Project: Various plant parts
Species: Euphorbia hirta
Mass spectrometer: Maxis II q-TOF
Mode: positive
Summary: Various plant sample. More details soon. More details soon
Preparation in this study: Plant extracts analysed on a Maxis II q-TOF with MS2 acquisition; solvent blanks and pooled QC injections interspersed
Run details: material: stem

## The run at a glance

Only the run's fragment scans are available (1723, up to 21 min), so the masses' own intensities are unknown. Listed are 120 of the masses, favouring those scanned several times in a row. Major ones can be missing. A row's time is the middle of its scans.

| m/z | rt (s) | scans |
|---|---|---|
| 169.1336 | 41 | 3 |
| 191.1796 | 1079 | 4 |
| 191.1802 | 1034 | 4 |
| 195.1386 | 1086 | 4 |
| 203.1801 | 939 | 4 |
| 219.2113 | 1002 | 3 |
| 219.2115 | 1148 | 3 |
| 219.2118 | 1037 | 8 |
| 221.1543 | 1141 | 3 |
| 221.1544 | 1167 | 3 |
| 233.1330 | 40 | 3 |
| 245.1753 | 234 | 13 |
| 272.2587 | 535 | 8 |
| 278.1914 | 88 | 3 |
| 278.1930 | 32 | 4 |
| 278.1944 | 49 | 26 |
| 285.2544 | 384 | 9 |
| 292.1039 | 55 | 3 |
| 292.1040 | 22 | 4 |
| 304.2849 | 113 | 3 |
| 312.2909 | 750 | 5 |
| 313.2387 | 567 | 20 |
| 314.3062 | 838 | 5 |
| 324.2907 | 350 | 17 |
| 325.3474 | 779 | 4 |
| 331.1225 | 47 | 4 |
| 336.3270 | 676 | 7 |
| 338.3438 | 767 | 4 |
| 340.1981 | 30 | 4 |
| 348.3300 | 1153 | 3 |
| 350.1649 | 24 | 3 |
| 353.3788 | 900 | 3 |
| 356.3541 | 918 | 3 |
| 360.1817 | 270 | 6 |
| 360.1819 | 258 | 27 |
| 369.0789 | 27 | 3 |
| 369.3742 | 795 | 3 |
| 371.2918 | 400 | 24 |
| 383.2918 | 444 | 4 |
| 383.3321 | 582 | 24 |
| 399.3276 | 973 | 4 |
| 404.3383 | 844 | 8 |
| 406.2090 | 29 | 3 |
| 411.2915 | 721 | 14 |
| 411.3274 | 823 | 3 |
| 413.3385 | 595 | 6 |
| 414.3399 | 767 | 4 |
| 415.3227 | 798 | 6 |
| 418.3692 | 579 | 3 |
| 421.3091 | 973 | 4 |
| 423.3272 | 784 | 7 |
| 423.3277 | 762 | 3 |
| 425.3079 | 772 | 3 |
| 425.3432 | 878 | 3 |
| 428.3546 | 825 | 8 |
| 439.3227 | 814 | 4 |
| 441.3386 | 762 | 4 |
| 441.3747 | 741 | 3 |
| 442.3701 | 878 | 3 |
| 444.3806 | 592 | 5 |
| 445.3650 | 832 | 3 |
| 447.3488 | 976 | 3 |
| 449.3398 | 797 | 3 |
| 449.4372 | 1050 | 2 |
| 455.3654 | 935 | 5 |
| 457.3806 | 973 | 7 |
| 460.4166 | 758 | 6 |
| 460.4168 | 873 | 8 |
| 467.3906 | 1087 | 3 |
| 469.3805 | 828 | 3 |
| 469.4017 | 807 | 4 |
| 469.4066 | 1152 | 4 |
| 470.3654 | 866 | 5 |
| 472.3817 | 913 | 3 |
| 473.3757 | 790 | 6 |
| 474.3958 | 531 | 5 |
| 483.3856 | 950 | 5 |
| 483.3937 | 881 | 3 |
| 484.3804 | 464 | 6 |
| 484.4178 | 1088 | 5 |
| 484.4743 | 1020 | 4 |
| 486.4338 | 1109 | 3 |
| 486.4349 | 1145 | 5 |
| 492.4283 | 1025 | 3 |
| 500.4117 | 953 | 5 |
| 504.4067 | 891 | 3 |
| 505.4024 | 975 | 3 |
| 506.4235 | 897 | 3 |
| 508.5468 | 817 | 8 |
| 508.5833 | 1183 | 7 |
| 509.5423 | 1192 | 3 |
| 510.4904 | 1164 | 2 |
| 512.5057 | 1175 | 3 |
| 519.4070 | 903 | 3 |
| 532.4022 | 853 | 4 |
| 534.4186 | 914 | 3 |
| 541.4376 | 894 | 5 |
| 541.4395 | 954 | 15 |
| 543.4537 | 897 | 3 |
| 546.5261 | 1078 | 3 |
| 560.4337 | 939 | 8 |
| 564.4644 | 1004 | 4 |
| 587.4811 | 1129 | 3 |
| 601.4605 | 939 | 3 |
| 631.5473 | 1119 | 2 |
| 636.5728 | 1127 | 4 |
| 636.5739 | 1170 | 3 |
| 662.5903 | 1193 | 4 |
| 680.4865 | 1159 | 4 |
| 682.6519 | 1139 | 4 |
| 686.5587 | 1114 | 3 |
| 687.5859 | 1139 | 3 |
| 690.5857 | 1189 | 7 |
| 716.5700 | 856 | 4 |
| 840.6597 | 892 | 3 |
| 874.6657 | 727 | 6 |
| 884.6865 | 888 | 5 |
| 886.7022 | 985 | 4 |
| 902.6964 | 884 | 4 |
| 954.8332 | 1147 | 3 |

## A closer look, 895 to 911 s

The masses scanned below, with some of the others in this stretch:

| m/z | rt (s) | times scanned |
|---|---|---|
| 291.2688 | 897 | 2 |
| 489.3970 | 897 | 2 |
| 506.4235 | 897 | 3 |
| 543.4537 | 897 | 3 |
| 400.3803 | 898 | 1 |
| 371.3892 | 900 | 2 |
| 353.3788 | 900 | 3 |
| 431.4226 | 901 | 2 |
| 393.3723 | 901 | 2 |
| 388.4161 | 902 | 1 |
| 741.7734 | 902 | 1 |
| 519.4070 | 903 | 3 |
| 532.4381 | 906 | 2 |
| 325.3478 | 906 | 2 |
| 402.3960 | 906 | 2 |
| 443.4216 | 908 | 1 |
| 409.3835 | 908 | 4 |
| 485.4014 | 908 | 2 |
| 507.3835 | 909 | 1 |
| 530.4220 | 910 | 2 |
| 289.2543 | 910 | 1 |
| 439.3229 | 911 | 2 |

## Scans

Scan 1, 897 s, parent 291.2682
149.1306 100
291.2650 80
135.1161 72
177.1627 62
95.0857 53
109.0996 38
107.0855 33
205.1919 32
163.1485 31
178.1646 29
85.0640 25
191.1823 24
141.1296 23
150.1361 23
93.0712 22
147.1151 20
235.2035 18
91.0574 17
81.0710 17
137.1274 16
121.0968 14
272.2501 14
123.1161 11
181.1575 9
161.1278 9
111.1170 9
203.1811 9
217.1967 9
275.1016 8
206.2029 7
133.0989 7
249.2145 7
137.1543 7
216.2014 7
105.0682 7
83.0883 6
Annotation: Mass differences fit C4H8 to 235.2035. Low-mass fragments fit 163.1485 C12H19+, 111.1170 C8H15+, 107.0855 C8H11+, 95.0857 C7H11+.

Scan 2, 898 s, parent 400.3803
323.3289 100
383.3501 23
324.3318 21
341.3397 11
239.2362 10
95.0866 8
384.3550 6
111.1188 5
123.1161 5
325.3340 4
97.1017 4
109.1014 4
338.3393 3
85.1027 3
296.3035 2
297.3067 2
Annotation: Ion C24H50NO3+, likely [M+NH4]+ of C24H46O3; structure open.
Peaks: 97.1017 C7H13+ | 109.1014 C8H13+ | 239.2362 C16H31O+ (loss of C8H19NO2) | 323.3289 C22H43O+ (loss of C2H7NO2) | 341.3397 C22H45O2+ (loss of C2H5NO) | 383.3501 C24H47O3+ (loss of NH3)

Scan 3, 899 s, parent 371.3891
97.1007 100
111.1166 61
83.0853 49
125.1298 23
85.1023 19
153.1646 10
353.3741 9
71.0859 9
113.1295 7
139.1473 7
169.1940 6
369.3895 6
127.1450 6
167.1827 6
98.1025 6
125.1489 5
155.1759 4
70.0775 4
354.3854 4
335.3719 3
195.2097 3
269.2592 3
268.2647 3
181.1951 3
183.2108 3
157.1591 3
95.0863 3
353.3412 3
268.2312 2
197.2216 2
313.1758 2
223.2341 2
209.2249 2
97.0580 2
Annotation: Ion C24H51O2+, likely [M+H]+ of C24H50O2; structure open.
Candidates for C24H50O2 [M+H]+, with the chance of each: 1,24-Tetracosanediol, OCCCCCCCCCCCCCCCCCCCCCCCCO: 0.07 | tetracosane-1,14-diol, CCCCCCCCCCC(O)CCCCCCCCCCCCCO: 0.06 | tetracosane-1,15-diol, CCCCCCCCCC(O)CCCCCCCCCCCCCCO: 0.04 | tetracosane-1,12-diol, CCCCCCCCCCCCC(O)CCCCCCCCCCCO: 0.04 | tetracosane-1,19-diol, CCCCCC(O)CCCCCCCCCCCCCCCCCCO: 0.03 | something else: 0.76
Peaks: 71.0859 C5H11+ | 83.0853 C6H11+ | 97.1007 C7H13+ | 111.1166 C8H15+ | 139.1473 C10H19+ | 169.1940 C12H25+

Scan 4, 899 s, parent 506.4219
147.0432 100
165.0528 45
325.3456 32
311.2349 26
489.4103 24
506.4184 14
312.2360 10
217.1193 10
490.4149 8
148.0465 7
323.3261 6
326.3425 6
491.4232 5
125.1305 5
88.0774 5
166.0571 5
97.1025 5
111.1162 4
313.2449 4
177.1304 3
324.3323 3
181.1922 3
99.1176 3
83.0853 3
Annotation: Tentative composition C31H56NO4+. A better scan would help confirm this.
Peaks: 111.1162 C8H15+ | 147.0432 C9H7O2+ | 325.3456 C22H45O+ (loss of C9H11NO3) | 506.4184 C31H56NO4+ (precursor)

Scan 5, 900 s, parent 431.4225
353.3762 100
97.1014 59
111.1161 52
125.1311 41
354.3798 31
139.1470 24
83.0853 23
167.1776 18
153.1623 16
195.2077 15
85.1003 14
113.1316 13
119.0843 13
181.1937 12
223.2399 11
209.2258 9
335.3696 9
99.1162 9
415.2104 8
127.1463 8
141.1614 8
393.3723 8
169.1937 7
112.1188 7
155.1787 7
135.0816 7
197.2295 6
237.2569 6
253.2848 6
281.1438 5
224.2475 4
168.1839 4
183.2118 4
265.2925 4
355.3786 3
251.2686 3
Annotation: Low-mass fragments fit 169.1937 C12H25+, 155.1787 C11H23+, 153.1623 C11H21+, 139.1470 C10H19+, 125.1311 C9H17+, 119.0843 C9H11+, 113.1316 C8H17+, 111.1161 C8H15+, 99.1162 C7H15+, 97.1014 C7H13+, 85.1003 C6H13+, 83.0853 C6H11+. Ranked ion formulas (unconfirmed): C25H55N2O3+, score 0.09.

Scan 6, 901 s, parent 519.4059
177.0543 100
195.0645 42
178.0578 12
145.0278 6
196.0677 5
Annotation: The ion is C32H55O5+.
Peaks: 145.0278 C9H5O2+ | 177.0543 C10H9O3+ | 195.0645 C10H11O4+

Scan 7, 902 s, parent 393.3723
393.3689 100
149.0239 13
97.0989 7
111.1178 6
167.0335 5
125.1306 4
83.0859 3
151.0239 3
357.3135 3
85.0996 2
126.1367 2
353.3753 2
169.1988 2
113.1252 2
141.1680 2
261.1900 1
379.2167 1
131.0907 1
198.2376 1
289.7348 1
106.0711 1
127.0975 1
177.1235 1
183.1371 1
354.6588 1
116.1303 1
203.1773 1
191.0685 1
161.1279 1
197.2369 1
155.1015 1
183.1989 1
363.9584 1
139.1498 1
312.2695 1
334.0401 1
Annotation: Appears at about the same time as scan 3, and the two masses fit one molecule, C24H50O2, as [M+H]+ there and [M+Na]+ here. The ion is then C24H50NaO2+.

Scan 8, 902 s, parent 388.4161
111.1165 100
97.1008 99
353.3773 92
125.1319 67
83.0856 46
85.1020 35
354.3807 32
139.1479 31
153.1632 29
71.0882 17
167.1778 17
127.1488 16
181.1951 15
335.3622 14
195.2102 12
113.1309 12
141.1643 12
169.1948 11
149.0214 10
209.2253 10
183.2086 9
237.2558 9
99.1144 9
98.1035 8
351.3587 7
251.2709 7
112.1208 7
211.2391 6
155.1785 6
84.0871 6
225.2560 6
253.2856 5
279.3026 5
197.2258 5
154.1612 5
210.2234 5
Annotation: Appears at about the same time as scan 3, and together they fit one molecule, C24H50O2, as [M+H]+ there and [M+NH4]+ here. The ion is then C24H54NO2+.
Peaks: 83.0856 C6H11+ | 97.1008 C7H13+ | 111.1165 C8H15+ | 125.1319 C9H17+ | 139.1479 C10H19+ | 153.1632 C11H21+ | 155.1785 C11H23+ | 169.1948 C12H25+ | 181.1951 C13H25+ | 195.2102 C14H27+ | 197.2258 C14H29+ | 209.2253 C15H29+ | 353.3773 C24H49O+ (loss of H2O + NH3)

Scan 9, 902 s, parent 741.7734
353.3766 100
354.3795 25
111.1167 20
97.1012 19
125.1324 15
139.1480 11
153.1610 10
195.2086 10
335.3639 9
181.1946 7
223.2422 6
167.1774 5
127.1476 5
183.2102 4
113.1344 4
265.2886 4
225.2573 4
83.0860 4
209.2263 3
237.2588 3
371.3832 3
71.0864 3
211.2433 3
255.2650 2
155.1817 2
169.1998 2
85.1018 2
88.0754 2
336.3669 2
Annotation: Low-mass fragments fit 139.1480 C10H19+, 125.1324 C9H17+, 111.1167 C8H15+, 97.1012 C7H13+.

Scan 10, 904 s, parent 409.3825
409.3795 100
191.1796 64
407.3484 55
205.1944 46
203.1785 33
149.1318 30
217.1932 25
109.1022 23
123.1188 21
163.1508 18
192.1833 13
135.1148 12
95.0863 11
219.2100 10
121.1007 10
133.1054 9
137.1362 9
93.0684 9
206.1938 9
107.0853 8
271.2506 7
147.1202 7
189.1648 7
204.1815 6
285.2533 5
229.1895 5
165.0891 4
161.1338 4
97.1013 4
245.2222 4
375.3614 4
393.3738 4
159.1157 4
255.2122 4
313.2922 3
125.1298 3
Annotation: Tentative composition C30H49+. A better scan would help confirm this.
Peaks: 97.1013 C7H13+ | 107.0853 C8H11+ | 159.1157 C12H15+ | 191.1796 C14H23+ | 203.1785 C15H23+ | 205.1944 C15H25+ | 217.1932 C16H25+ (loss of C14H24) | 219.2100 C16H27+ (loss of C14H22) | 409.3795 C30H49+ (precursor)

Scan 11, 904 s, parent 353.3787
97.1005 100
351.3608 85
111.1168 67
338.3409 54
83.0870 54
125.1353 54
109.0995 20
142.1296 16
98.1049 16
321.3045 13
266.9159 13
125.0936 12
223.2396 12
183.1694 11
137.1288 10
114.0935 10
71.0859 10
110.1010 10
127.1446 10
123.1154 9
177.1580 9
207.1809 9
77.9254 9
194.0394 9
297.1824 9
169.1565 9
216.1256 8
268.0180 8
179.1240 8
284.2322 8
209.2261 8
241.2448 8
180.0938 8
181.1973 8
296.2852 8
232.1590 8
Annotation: Appears at about the same time as scan 3, and together they fit one molecule, C24H50O2, as [M+H]+ there and [M+H-H2O]+ here. That would make the ion C24H49O+.

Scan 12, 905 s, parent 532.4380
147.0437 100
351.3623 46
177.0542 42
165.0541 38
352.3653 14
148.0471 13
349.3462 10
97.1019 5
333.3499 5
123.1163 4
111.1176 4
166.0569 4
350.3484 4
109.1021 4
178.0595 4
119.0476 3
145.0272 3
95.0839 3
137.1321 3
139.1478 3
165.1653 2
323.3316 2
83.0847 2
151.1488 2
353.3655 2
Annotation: Ion C33H58NO4+, likely [M+NH4]+ of C33H54O4; structure open. Class: Cinnamic acids and derivatives.
Peaks: 147.0437 C9H7O2+ | 165.0541 C9H9O3+ | 177.0542 C10H9O3+ | 333.3499 C24H45+ (loss of C9H13NO4) | 349.3462 C24H45O+ (loss of C9H13NO3) | 351.3623 C24H47O+ (loss of C9H11NO3)

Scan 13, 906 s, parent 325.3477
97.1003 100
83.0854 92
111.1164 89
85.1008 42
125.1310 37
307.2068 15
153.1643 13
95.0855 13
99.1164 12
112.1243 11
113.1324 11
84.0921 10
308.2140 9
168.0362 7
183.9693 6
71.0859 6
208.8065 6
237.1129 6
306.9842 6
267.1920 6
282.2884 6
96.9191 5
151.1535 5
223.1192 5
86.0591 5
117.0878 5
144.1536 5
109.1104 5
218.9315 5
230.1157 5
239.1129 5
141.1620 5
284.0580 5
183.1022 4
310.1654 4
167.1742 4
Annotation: A weak lead: FOH 22:1, C22H44O, [M+H]+.
Peaks: 71.0859 C5H11+ | 83.0854 C6H11+ | 85.1008 C6H13+ | 95.0855 C7H11+ | 97.1003 C7H13+ | 99.1164 C7H15+ | 111.1164 C8H15+ | 113.1324 C8H17+ | 125.1310 C9H17+

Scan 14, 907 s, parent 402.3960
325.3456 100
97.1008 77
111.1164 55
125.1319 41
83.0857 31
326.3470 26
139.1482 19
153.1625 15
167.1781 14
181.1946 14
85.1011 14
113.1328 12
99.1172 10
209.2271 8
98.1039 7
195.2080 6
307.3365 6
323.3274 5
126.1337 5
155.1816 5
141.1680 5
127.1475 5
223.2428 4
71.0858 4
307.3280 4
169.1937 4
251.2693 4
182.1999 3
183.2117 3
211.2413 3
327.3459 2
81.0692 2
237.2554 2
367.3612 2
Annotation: Ion C24H52NO3+, likely [M+NH4]+ of C24H48O3; structure open.
Peaks: 71.0858 C5H11+ | 83.0857 C6H11+ | 85.1011 C6H13+ | 97.1008 C7H13+ | 99.1172 C7H15+ | 111.1164 C8H15+ | 113.1328 C8H17+ | 125.1319 C9H17+ | 127.1475 C9H19+ | 139.1482 C10H19+ | 153.1625 C11H21+ | 167.1781 C12H23+ | 181.1946 C13H25+ | 307.3365 C22H43+ | 325.3456 C22H45O+ (loss of C2H7NO2)

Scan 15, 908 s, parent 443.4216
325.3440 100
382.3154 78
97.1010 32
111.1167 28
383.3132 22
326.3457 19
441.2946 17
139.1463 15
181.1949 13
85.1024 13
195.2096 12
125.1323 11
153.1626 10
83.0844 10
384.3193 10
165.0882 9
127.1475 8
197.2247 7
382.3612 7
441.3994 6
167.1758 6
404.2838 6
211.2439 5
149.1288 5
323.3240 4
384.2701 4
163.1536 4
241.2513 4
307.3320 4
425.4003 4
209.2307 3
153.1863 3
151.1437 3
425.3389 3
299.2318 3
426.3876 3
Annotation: The ion is C26H55N2O3+. Another ion of the same compound would help confirm this.
Peaks: 83.0844 C6H11+ | 97.1010 C7H13+ | 111.1167 C8H15+ | 125.1323 C9H17+ | 127.1475 C9H19+ | 153.1626 C11H21+ | 181.1949 C13H25+ | 195.2096 C14H27+ | 197.2247 C14H29+ | 325.3440 C22H45O+ (loss of C4H10N2O2)

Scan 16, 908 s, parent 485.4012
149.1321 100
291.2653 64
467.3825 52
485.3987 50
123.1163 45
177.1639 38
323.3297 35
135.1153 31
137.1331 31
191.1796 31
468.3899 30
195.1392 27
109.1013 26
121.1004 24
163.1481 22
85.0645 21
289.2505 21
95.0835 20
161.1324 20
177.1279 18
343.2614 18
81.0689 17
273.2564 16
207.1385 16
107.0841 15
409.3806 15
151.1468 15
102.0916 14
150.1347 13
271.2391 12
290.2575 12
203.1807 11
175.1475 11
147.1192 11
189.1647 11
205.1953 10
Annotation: Ion C32H53O3+, likely [M+H]+ of C32H52O3; structure open.
Peaks: 81.0689 C6H9+ | 85.0645 C5H9O+ | 109.1013 C8H13+ | 151.1468 C11H19+ | 161.1324 C12H17+ | 163.1481 C12H19+ | 175.1475 C13H19+ | 177.1639 C13H21+ | 191.1796 C14H23+ | 205.1953 C15H25+ | 273.2564 C20H33+ | 289.2505 C20H33O+ (loss of C12H20O2) | 323.3297 C22H43O+ (loss of C10H10O2) | 343.2614 C23H35O2+ (loss of C9H18O) | 409.3806 C30H49+ (loss of C2H4O3) | 485.3987 C32H53O3+ (precursor)

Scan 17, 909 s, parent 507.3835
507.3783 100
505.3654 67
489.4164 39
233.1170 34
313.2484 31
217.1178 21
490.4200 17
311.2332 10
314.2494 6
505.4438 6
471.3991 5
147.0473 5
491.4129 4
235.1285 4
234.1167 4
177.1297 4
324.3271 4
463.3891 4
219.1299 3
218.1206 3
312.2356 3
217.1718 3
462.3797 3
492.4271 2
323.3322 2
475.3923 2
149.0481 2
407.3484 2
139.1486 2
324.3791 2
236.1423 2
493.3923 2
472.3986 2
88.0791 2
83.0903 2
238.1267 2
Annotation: Elutes with scan 16, and together they fit one molecule, C32H52O3, as [M+H]+ there and [M+Na]+ here. The ion is then C32H52NaO3+.

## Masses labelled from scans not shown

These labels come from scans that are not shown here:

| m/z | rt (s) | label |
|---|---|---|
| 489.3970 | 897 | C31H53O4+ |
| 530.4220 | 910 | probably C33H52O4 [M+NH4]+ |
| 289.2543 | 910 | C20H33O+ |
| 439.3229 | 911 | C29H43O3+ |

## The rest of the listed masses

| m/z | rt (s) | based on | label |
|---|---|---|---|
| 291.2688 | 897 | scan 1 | unlabelled |
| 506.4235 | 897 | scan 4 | tentatively C31H56NO4+ |
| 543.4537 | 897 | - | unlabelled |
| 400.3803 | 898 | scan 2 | probably C24H46O3 [M+NH4]+ |
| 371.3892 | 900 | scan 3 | probably C24H50O2 [M+H]+ |
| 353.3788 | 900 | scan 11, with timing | probably [M+H-H2O]+ of the molecule that gives 371.3892 (C24H50O2) |
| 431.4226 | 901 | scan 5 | unlabelled |
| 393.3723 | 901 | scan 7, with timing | probably [M+Na]+ of the molecule that gives 371.3892 (C24H50O2) |
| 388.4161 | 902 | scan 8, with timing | probably [M+NH4]+ of the molecule that gives 371.3892 (C24H50O2) |
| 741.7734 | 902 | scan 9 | unlabelled |
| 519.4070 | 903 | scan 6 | C32H55O5+ |
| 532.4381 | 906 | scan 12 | probably C33H54O4 [M+NH4]+ |
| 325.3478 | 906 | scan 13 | tentatively FOH 22:1, C22H44O [M+H]+ |
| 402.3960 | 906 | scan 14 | probably C24H48O3 [M+NH4]+ |
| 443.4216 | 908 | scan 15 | probably C26H55N2O3+ |
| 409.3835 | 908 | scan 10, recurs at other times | tentatively C30H49+ (perhaps background, or a peak's tail) |
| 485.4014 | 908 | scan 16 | probably C32H52O3 [M+H]+ |
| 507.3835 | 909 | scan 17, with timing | probably [M+Na]+ of the molecule that gives 485.4014 (C32H52O3) |

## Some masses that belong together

- At 900 s, 4 masses probably come from one molecule, C24H50O2: 371.3892 [M+H]+, 393.3723 [M+Na]+, 388.4161 [M+NH4]+ and 353.3788 [M+H-H2O]+.
- At 908 s, 2 masses probably come from one molecule, C32H52O3: 485.4014 [M+H]+ and 507.3835 [M+Na]+.